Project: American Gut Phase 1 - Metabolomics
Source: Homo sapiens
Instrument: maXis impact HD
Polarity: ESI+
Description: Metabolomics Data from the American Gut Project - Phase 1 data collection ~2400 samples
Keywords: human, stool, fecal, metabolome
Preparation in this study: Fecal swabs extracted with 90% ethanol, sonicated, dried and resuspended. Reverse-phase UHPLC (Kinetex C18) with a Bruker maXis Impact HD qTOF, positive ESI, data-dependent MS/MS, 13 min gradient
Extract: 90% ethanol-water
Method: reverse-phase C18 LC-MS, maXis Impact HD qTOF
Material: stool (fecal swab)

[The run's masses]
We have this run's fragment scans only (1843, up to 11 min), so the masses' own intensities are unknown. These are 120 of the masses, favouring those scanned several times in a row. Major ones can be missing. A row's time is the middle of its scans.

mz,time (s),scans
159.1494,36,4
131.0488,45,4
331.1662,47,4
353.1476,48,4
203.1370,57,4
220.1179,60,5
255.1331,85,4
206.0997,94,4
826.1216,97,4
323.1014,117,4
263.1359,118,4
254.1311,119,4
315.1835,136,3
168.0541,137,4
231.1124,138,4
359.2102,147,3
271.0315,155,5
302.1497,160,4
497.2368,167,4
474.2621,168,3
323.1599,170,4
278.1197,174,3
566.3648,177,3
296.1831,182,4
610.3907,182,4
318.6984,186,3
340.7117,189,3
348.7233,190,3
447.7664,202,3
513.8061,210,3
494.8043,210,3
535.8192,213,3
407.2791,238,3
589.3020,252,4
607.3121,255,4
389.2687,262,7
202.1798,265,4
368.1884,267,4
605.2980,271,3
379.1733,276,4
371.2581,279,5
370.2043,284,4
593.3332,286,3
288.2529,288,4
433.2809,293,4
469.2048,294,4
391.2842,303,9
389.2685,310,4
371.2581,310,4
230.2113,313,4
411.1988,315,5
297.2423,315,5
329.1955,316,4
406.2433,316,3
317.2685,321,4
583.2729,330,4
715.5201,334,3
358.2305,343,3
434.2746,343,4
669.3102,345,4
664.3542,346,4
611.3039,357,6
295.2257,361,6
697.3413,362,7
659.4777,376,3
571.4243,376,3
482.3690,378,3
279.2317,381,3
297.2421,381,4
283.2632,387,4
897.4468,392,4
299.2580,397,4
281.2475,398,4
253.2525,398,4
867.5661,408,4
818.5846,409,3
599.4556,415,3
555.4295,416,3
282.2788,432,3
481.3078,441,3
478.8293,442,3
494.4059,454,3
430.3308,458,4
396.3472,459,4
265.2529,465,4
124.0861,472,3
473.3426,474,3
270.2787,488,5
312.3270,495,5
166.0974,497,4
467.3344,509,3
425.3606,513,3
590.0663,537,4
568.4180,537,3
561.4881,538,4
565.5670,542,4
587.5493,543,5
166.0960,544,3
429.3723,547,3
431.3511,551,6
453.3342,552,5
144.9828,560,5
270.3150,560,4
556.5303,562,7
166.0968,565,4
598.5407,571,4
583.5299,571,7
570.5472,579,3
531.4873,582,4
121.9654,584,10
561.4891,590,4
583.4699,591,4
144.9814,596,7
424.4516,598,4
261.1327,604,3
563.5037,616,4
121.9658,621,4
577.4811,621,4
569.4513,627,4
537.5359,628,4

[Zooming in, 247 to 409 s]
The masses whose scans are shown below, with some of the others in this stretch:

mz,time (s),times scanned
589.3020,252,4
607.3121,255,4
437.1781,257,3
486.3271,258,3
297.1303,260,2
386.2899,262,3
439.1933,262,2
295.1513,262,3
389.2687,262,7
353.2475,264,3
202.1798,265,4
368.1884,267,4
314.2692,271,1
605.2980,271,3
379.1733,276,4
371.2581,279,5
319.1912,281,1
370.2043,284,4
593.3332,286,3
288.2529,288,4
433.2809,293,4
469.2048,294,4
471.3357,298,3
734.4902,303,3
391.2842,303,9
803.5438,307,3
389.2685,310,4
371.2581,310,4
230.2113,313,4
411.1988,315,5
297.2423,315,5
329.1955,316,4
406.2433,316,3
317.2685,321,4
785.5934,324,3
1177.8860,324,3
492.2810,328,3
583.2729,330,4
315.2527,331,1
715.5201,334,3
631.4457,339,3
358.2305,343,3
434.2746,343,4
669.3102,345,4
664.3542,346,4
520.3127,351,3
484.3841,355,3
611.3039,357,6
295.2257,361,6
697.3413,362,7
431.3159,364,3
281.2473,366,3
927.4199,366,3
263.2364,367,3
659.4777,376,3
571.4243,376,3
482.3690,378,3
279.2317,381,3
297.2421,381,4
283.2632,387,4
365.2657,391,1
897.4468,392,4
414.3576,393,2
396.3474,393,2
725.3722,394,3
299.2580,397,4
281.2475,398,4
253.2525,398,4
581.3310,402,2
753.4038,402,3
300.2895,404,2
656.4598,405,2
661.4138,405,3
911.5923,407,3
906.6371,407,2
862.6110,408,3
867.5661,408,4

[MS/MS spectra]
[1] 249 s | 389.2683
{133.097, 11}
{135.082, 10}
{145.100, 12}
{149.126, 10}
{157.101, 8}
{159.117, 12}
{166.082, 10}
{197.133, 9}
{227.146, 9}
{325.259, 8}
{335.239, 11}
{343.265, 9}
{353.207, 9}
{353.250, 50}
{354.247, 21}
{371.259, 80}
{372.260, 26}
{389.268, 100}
Composition C24H37O4+; not identified further.

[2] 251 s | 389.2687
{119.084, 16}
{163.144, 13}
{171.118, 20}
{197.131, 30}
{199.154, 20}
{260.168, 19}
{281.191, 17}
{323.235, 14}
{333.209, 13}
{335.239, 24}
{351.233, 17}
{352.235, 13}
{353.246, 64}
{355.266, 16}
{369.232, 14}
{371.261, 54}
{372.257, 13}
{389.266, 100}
Composition C24H37O4+; not identified further.

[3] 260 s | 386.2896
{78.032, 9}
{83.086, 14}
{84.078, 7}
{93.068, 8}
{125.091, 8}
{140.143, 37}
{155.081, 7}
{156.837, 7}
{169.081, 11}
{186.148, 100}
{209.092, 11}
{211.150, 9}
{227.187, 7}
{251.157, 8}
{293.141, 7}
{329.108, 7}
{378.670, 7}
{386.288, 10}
Ion formula probably C21H40NO5+.
Assigned peaks: 386.288 = C21H40NO5+ (precursor); 186.148 = C10H20NO2+; 140.143 = C9H18N+
Structure candidates for C21H36O5 [M+NH4]+, most likely first: 14% Carboprost, CCCCCC(C)(O)C=CC1C(O)CC(O)C1CC=CCCCC(=O)O; 86% something else

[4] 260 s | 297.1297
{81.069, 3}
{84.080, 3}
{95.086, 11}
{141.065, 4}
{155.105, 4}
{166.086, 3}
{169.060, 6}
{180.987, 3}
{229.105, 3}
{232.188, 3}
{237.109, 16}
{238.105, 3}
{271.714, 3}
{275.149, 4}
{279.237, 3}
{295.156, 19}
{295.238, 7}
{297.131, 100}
By mass alone: 84.080 C5H10N+.

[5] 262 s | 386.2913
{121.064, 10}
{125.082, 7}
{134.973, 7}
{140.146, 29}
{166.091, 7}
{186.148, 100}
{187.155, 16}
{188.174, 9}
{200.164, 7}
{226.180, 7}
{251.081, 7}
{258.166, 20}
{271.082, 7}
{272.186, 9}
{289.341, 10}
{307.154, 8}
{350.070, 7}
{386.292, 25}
Ion formula probably C21H40NO5+. A better scan would help confirm this.
Assigned peaks: 386.292 = C21H40NO5+ (precursor); 272.186 = C14H26NO4+; 226.180 = C13H24NO2+; 200.164 = C11H22NO2+; 186.148 = C10H20NO2+; 121.064 = C8H9O+
Structure candidates for C21H36O5 [M+NH4]+, most likely first: 16% Carboprost, CCCCCC(C)(O)C=CC1C(O)CC(O)C1CC=CCCCC(=O)O; 3% Beta-Cortol, CC12CCC(O)CC1CCC1C2C(O)CC2(C)C1CCC2(O)C(O)CO; 81% something else

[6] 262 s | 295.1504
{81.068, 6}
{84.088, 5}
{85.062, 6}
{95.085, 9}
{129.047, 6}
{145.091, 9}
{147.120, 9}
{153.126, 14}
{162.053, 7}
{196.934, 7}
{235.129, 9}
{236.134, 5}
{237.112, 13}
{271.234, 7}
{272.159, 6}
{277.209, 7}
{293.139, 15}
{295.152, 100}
Composition C14H24NaO5+; not identified further. A better scan would help confirm this.

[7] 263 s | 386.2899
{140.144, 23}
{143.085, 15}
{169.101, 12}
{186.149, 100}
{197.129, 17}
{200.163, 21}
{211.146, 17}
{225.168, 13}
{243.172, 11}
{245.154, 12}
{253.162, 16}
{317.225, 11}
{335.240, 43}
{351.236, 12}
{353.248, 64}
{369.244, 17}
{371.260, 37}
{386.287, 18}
Ion formula probably C21H40NO5+. Some main peaks are unassigned, so the spectrum may be mixed.

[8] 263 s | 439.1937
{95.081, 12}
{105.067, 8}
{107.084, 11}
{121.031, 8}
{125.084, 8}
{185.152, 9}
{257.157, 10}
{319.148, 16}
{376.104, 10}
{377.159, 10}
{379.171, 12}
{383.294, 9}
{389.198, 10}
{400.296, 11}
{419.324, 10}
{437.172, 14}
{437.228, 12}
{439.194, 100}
Ion formula probably C20H32NaO9+. A better scan would help confirm this.

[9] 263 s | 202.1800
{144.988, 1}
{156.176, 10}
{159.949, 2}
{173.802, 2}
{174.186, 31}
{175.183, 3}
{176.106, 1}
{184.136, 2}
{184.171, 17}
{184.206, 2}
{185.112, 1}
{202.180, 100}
Composition C11H24NO2+; not identified further. A better scan would help confirm this.

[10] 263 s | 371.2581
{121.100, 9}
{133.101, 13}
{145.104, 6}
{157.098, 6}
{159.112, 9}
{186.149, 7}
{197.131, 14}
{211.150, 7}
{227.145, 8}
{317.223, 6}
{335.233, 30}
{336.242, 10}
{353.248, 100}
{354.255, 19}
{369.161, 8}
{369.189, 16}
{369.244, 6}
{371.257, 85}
Composition C24H35O3+; not identified further.

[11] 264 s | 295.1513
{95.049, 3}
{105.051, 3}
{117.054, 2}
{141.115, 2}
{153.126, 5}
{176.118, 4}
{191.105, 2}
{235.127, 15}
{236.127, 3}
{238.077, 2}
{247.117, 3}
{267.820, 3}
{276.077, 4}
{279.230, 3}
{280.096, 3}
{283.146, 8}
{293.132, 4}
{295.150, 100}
Ion formula probably C14H24NaO5+. A better scan would help confirm this.

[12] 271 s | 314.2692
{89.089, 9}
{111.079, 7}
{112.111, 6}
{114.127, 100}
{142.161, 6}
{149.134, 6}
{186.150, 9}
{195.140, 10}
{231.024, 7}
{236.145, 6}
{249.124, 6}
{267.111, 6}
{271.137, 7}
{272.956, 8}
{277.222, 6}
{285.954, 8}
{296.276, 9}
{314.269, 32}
Composition C18H36NO3+; not identified further.
Assigned peaks: 314.269 = C18H36NO3+ (precursor); 114.127 = C7H16N+; 112.111 = C7H14N+; 111.079 = C7H11O+

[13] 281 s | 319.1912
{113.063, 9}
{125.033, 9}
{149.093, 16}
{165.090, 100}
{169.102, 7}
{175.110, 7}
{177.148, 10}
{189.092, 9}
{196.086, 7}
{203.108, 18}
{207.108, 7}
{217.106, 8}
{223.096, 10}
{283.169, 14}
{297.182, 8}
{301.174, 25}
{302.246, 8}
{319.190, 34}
Composition C19H27O4+; not identified further.
Assigned peaks: 319.190 = C19H27O4+ (precursor); 283.169 = C19H23O2+; 223.096 = C12H15O4+; 177.148 = C9H21O3+; 165.090 = C10H13O2+

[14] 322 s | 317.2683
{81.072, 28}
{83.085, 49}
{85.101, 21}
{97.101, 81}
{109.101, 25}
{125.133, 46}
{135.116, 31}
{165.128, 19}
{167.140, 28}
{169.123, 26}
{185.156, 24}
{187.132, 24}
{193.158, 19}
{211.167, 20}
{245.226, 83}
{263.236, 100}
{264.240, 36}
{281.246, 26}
C18H37O4+; most likely C18H36O4 as [M+H]+. No structure assigned.
Assigned peaks: 281.246 = C18H33O2+; 263.236 = C18H31O+; 245.226 = C18H29+; 187.132 = C10H19O3+; 135.116 = C10H15+; 125.133 = C9H17+; 109.101 = C8H13+; 97.101 = C7H13+; 85.101 = C6H13+; 83.085 = C6H11+

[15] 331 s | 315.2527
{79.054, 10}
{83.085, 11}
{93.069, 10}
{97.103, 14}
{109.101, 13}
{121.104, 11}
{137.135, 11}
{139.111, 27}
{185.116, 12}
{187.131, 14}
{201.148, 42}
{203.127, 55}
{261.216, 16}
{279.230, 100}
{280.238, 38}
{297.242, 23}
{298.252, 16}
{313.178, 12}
C18H35O4+; most likely C18H34O4 as [M+H]+. No structure assigned.
Assigned peaks: 297.242 = C18H33O3+; 279.230 = C18H31O2+; 203.127 = C10H19O4+; 201.148 = C11H21O3+; 187.131 = C10H19O3+; 185.116 = C10H17O3+; 139.111 = C9H15O+; 109.101 = C8H13+; 93.069 = C7H9+; 83.085 = C6H11+; 79.054 = C6H7+
Structure candidates for C18H34O4 [M+H]+, most likely first: 11% CCCCCCC(O)CC(=O)CCCCCCCCC(=O)O (in silico); 89% something else

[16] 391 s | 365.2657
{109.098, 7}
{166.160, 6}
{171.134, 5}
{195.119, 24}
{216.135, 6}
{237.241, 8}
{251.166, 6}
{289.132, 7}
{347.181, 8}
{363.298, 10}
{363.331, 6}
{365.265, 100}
Ion formula probably C20H38NaO4+. Another ion of the same compound would help confirm this.

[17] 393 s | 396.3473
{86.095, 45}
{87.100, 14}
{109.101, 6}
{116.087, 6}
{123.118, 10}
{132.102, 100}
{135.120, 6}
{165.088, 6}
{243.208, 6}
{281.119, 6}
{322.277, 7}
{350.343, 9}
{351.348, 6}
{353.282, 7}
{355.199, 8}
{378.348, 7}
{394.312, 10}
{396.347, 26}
Composition C24H46NO3+; not identified further.

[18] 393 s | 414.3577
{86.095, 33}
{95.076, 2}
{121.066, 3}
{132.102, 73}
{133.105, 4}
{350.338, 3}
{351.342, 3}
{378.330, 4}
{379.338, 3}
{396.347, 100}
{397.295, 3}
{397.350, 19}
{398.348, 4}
Ion formula probably C24H48NO4+. Another ion of the same compound would help confirm this.
Assigned peaks: 396.347 = C24H46NO3+; 132.102 = C6H14NO2+; 86.095 = C5H12N+

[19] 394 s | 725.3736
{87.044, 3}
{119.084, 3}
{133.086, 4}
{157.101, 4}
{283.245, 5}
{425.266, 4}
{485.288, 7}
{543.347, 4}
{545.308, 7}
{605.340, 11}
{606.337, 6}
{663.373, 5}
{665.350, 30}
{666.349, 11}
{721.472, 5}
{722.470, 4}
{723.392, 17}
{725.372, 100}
Ion formula probably C35H58NaO14+. A better scan would help confirm this.
Assigned peaks: 725.372 = C35H58NaO14+ (precursor); 545.308 = C29H46NaO8+; 543.347 = C27H52NaO9+; 485.288 = C27H42NaO6+; 425.266 = C25H38NaO4+; 157.101 = C12H13+; 133.086 = C6H13O3+; 87.044 = C4H7O2+

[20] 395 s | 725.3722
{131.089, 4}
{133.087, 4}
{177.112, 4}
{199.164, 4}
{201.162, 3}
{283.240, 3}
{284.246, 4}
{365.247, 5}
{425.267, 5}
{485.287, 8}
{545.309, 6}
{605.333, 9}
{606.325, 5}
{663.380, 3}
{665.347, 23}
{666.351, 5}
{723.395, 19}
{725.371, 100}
Ion formula probably C35H58NaO14+. A better scan would help confirm this.

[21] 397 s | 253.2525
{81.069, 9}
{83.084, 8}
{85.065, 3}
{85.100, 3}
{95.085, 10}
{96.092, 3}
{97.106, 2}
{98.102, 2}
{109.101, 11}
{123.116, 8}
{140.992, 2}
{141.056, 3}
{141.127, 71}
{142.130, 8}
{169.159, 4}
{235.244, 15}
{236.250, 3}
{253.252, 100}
C17H33O+; most likely C17H32O as [M+H]+. No structure assigned.
Assigned peaks: 253.252 = C17H33O+ (precursor); 169.159 = C11H21O+; 141.127 = C9H17O+; 123.116 = C9H15+; 109.101 = C8H13+; 95.085 = C7H11+; 85.100 = C6H13+; 85.065 = C5H9O+; 83.084 = C6H11+; 81.069 = C6H9+

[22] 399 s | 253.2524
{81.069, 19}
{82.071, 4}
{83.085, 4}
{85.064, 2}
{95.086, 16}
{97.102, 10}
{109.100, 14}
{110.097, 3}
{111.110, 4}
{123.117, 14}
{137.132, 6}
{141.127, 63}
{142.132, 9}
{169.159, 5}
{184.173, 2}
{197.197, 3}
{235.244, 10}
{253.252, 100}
C17H33O+; most likely C17H32O as [M+H]+. No structure assigned. A better scan would help confirm this.
Assigned peaks: 253.252 = C17H33O+ (precursor); 169.159 = C11H21O+; 141.127 = C9H17O+; 137.132 = C10H17+; 109.100 = C8H13+; 97.102 = C7H13+; 95.086 = C7H11+; 83.085 = C6H11+; 81.069 = C6H9+
Structure candidates for C17H32O [M+H]+, most likely first: 13% heptadec-16-en-7-one, C=CCCCCCCCCC(=O)CCCCCC; 11% Siphonarienone, CCCC(C)CC(C)CC(C)C=C(C)C(=O)CC; 4% heptadec-6-en-2-one, CCCCCCCCCCC=CCCCC(C)=O; 4% 1,16-Heptadecadien-3-one, C=CCCCCCCCCCCCCC(=O)CC; 68% something else

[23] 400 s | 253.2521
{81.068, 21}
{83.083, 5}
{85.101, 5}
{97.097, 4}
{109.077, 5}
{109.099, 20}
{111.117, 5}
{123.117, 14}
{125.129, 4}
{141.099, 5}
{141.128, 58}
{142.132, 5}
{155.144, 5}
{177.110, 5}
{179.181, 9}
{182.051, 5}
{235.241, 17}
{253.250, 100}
Ion formula probably C17H33O+. A better scan would help confirm this.

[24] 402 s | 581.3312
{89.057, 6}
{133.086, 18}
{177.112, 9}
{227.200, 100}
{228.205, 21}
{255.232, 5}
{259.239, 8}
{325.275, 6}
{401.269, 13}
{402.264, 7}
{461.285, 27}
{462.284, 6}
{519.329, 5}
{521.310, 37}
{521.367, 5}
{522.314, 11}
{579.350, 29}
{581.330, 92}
Ion formula probably C29H50NaO10+. A better scan would help confirm this.
Assigned peaks: 581.330 = C29H50NaO10+ (precursor); 521.310 = C29H45O8+; 519.329 = C28H48NaO7+; 461.285 = C25H42NaO6+; 255.232 = C16H31O2+; 227.200 = C14H27O2+; 177.112 = C8H17O4+; 133.086 = C6H13O3+

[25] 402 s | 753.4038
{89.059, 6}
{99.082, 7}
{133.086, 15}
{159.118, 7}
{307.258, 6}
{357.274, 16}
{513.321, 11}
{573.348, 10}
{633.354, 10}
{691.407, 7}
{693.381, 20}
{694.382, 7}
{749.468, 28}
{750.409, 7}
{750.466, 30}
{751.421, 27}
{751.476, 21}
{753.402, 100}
Mass differences fit C2H4O2 to 693.381. By mass alone: 133.086 C6H13O3+, 89.059 C4H9O2+.

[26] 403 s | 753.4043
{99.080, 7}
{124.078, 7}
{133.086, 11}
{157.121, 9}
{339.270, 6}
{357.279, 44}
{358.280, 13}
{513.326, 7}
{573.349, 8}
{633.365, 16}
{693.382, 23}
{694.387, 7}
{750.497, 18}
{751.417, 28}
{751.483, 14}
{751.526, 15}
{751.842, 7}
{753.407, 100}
Mass differences fit C2H4O2 to 693.382. By mass alone: 133.086 C6H13O3+.

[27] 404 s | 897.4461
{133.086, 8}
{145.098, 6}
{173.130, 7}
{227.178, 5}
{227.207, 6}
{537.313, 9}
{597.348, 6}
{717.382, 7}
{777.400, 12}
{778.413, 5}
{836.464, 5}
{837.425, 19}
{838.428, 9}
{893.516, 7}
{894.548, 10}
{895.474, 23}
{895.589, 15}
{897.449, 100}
Mass differences fit C2H4O2 to 837.425, C6H12O6 to 717.382. By mass alone: 133.086 C6H13O3+.

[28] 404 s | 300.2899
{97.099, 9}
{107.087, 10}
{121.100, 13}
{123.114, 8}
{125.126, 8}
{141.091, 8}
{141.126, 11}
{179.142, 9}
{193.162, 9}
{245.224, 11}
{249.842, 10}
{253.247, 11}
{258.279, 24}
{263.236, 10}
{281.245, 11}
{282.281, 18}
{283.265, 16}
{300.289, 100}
Composition C18H38NO2+; not identified further.

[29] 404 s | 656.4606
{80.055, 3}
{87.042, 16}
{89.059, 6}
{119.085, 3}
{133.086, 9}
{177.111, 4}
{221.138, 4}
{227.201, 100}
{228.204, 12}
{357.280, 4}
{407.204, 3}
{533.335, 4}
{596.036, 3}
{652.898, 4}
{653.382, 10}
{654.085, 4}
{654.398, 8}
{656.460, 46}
Tentatively CCCCCCCCCCCC(=O)OCCOCCOCCOCCOCCOCCOCCOCCOCCOC(C)=O or a related isomer (C32H62O12, [M+NH4]+). A better scan would help confirm this.
Assigned peaks: 656.460 = C32H66NO12+ (precursor); 227.201 = C14H27O2+; 177.111 = C8H17O4+; 133.086 = C6H13O3+; 89.059 = C4H9O2+

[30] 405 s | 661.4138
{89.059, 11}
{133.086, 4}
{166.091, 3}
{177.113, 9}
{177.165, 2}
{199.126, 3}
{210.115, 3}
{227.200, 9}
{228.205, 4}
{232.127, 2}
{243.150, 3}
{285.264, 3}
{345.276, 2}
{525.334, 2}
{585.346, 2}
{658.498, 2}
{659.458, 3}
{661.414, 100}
Appears at about the same time as scan 29, and together they fit one molecule, C32H62O12, as [M+NH4]+ there and [M+Na]+ here. Without that clue: Ion formula probably C34H61O12+. A better scan would help confirm this.

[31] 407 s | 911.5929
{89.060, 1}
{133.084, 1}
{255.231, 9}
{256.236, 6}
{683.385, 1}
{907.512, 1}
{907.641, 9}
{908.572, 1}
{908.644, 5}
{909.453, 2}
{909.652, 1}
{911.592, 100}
Likely CCCCCCCCCCCCCC(=O)OCCOCCOCCOCCOCCOCCOCCOCCOCCOCCOCCOCCOCCOCCOCCO or a close isomer (C44H88O17, [M+Na]+).

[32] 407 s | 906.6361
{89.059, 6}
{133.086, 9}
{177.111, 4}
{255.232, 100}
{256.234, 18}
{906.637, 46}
Comes out with scan 31, and together they fit one molecule, C44H88O17, as [M+Na]+ there and [M+NH4]+ here. Likely CCCCCCCCCCCCCC(=O)OCCOCCOCCOCCOCCOCCOCCOCCOCCOCCOCCOCCOCCOCCOCCO or a close isomer (C44H88O17, [M+NH4]+).
Assigned peaks: 906.637 = C44H92NO17+ (precursor); 255.232 = C16H31O2+; 133.086 = C6H13O3+; 89.059 = C4H9O2+

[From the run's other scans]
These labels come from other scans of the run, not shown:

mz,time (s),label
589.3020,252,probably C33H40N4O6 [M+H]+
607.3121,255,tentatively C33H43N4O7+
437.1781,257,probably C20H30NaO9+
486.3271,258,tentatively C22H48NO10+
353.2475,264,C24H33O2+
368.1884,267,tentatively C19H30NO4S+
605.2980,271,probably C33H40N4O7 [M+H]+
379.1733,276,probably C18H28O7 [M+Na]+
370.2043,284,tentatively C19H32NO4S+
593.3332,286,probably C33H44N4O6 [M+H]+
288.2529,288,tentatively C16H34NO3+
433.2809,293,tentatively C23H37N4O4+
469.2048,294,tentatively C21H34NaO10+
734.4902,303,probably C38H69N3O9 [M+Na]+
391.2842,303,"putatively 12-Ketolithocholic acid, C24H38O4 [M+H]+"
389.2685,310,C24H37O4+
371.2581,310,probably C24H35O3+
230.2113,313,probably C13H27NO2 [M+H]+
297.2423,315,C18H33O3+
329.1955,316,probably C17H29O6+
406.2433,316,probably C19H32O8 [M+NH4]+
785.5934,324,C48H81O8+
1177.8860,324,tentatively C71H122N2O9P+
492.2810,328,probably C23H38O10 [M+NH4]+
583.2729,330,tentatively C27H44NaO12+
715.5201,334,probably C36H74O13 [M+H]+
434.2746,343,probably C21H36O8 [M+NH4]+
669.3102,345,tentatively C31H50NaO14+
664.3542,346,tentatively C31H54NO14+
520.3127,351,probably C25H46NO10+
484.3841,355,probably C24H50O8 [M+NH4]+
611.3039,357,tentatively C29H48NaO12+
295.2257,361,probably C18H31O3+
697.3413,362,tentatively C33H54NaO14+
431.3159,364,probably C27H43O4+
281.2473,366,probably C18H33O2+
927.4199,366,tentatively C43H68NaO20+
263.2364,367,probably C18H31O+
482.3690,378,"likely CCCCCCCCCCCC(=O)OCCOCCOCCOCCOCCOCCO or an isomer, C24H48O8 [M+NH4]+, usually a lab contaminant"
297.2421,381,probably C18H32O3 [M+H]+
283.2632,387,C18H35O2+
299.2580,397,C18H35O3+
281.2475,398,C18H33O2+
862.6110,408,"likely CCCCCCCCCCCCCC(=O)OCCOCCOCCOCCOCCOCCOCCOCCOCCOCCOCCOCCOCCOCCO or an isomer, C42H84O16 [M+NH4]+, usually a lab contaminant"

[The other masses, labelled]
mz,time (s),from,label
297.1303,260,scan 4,unlabelled
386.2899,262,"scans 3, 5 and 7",tentatively C21H40NO5+
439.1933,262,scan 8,tentatively C20H32NaO9+
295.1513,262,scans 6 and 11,probably C14H24NaO5+
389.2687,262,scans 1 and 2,probably C24H37O4+
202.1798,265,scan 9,probably C11H24NO2+
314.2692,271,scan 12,C18H36NO3+
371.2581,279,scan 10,probably C24H35O3+
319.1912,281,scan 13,C19H27O4+
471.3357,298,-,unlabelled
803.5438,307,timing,probably [2M+Na]+ of the molecule that gives 391.2842 (putatively 12-Ketolithocholic acid)
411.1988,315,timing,probably [M+Na]+ of the molecule that gives 406.2433 (C19H32O8)
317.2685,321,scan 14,probably C18H36O4 [M+H]+
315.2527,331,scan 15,probably C18H34O4 [M+H]+
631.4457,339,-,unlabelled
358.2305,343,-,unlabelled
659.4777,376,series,"likely an ethoxylated polymer, one of a series with steps of C2H4O"
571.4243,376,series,"likely an ethoxylated polymer, one of a series with steps of C2H4O"
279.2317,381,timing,probably [M+H-H2O]+ of the molecule that gives 297.2421 (C18H32O3)
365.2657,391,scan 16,tentatively C20H38NaO4+
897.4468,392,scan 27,unlabelled
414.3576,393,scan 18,tentatively C24H48NO4+
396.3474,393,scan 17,probably C24H46NO3+
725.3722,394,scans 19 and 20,tentatively C35H58NaO14+
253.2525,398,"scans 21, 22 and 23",probably C17H32O [M+H]+
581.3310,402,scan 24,tentatively C29H50NaO10+
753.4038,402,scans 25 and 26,unlabelled
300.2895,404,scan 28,probably C18H38NO2+
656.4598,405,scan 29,"tentatively CCCCCCCCCCCC(=O)OCCOCCOCCOCCOCCOCCOCCOCCOCCOC(C)=O or an isomer, C32H62O12 [M+NH4]+, usually a lab contaminant"
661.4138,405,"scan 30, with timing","tentatively C34H61O12+, though it may just be [M+Na]+ of the molecule that gives 656.4598 (C32H62O12), usually a lab contaminant"
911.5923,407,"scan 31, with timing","probably [M+Na]+ of the molecule that gives 906.6371 (C44H88O17), usually a lab contaminant"
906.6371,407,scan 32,"likely CCCCCCCCCCCCCC(=O)OCCOCCOCCOCCOCCOCCOCCOCCOCCOCCOCCOCCOCCOCCOCCO or an isomer, C44H88O17 [M+NH4]+, usually a lab contaminant"
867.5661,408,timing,"probably [M+Na]+ of the molecule that gives 862.6110 (C42H84O16), usually a lab contaminant"

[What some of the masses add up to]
- At 303 s, 2 masses probably come from one molecule, putatively 12-Ketolithocholic acid (C24H38O4): 391.2842 [M+H]+ and 803.5438 [2M+Na]+.
- At 316 s, 2 masses probably come from one molecule, C19H32O8: 406.2433 [M+NH4]+ and 411.1988 [M+Na]+.
- At 381 s, 2 masses probably come from one molecule, C18H32O3: 297.2421 [M+H]+ and 279.2317 [M+H-H2O]+.
- At 407 s, 2 masses probably come from one molecule, likely CCCCCCCCCCCCCC(=O)OCCOCCOCCOCCOCCOCCOCCOCCOCCOCCOCCOCCOCCOCCOCCO or an isomer (C44H88O17), usually a lab contaminant: 906.6371 [M+NH4]+ and 911.5923 [M+Na]+.
- At 408 s, 2 masses probably come from one molecule, likely CCCCCCCCCCCCCC(=O)OCCOCCOCCOCCOCCOCCOCCOCCOCCOCCOCCOCCOCCOCCO or an isomer (C42H84O16), usually a lab contaminant: 862.6110 [M+NH4]+ and 867.5661 [M+Na]+.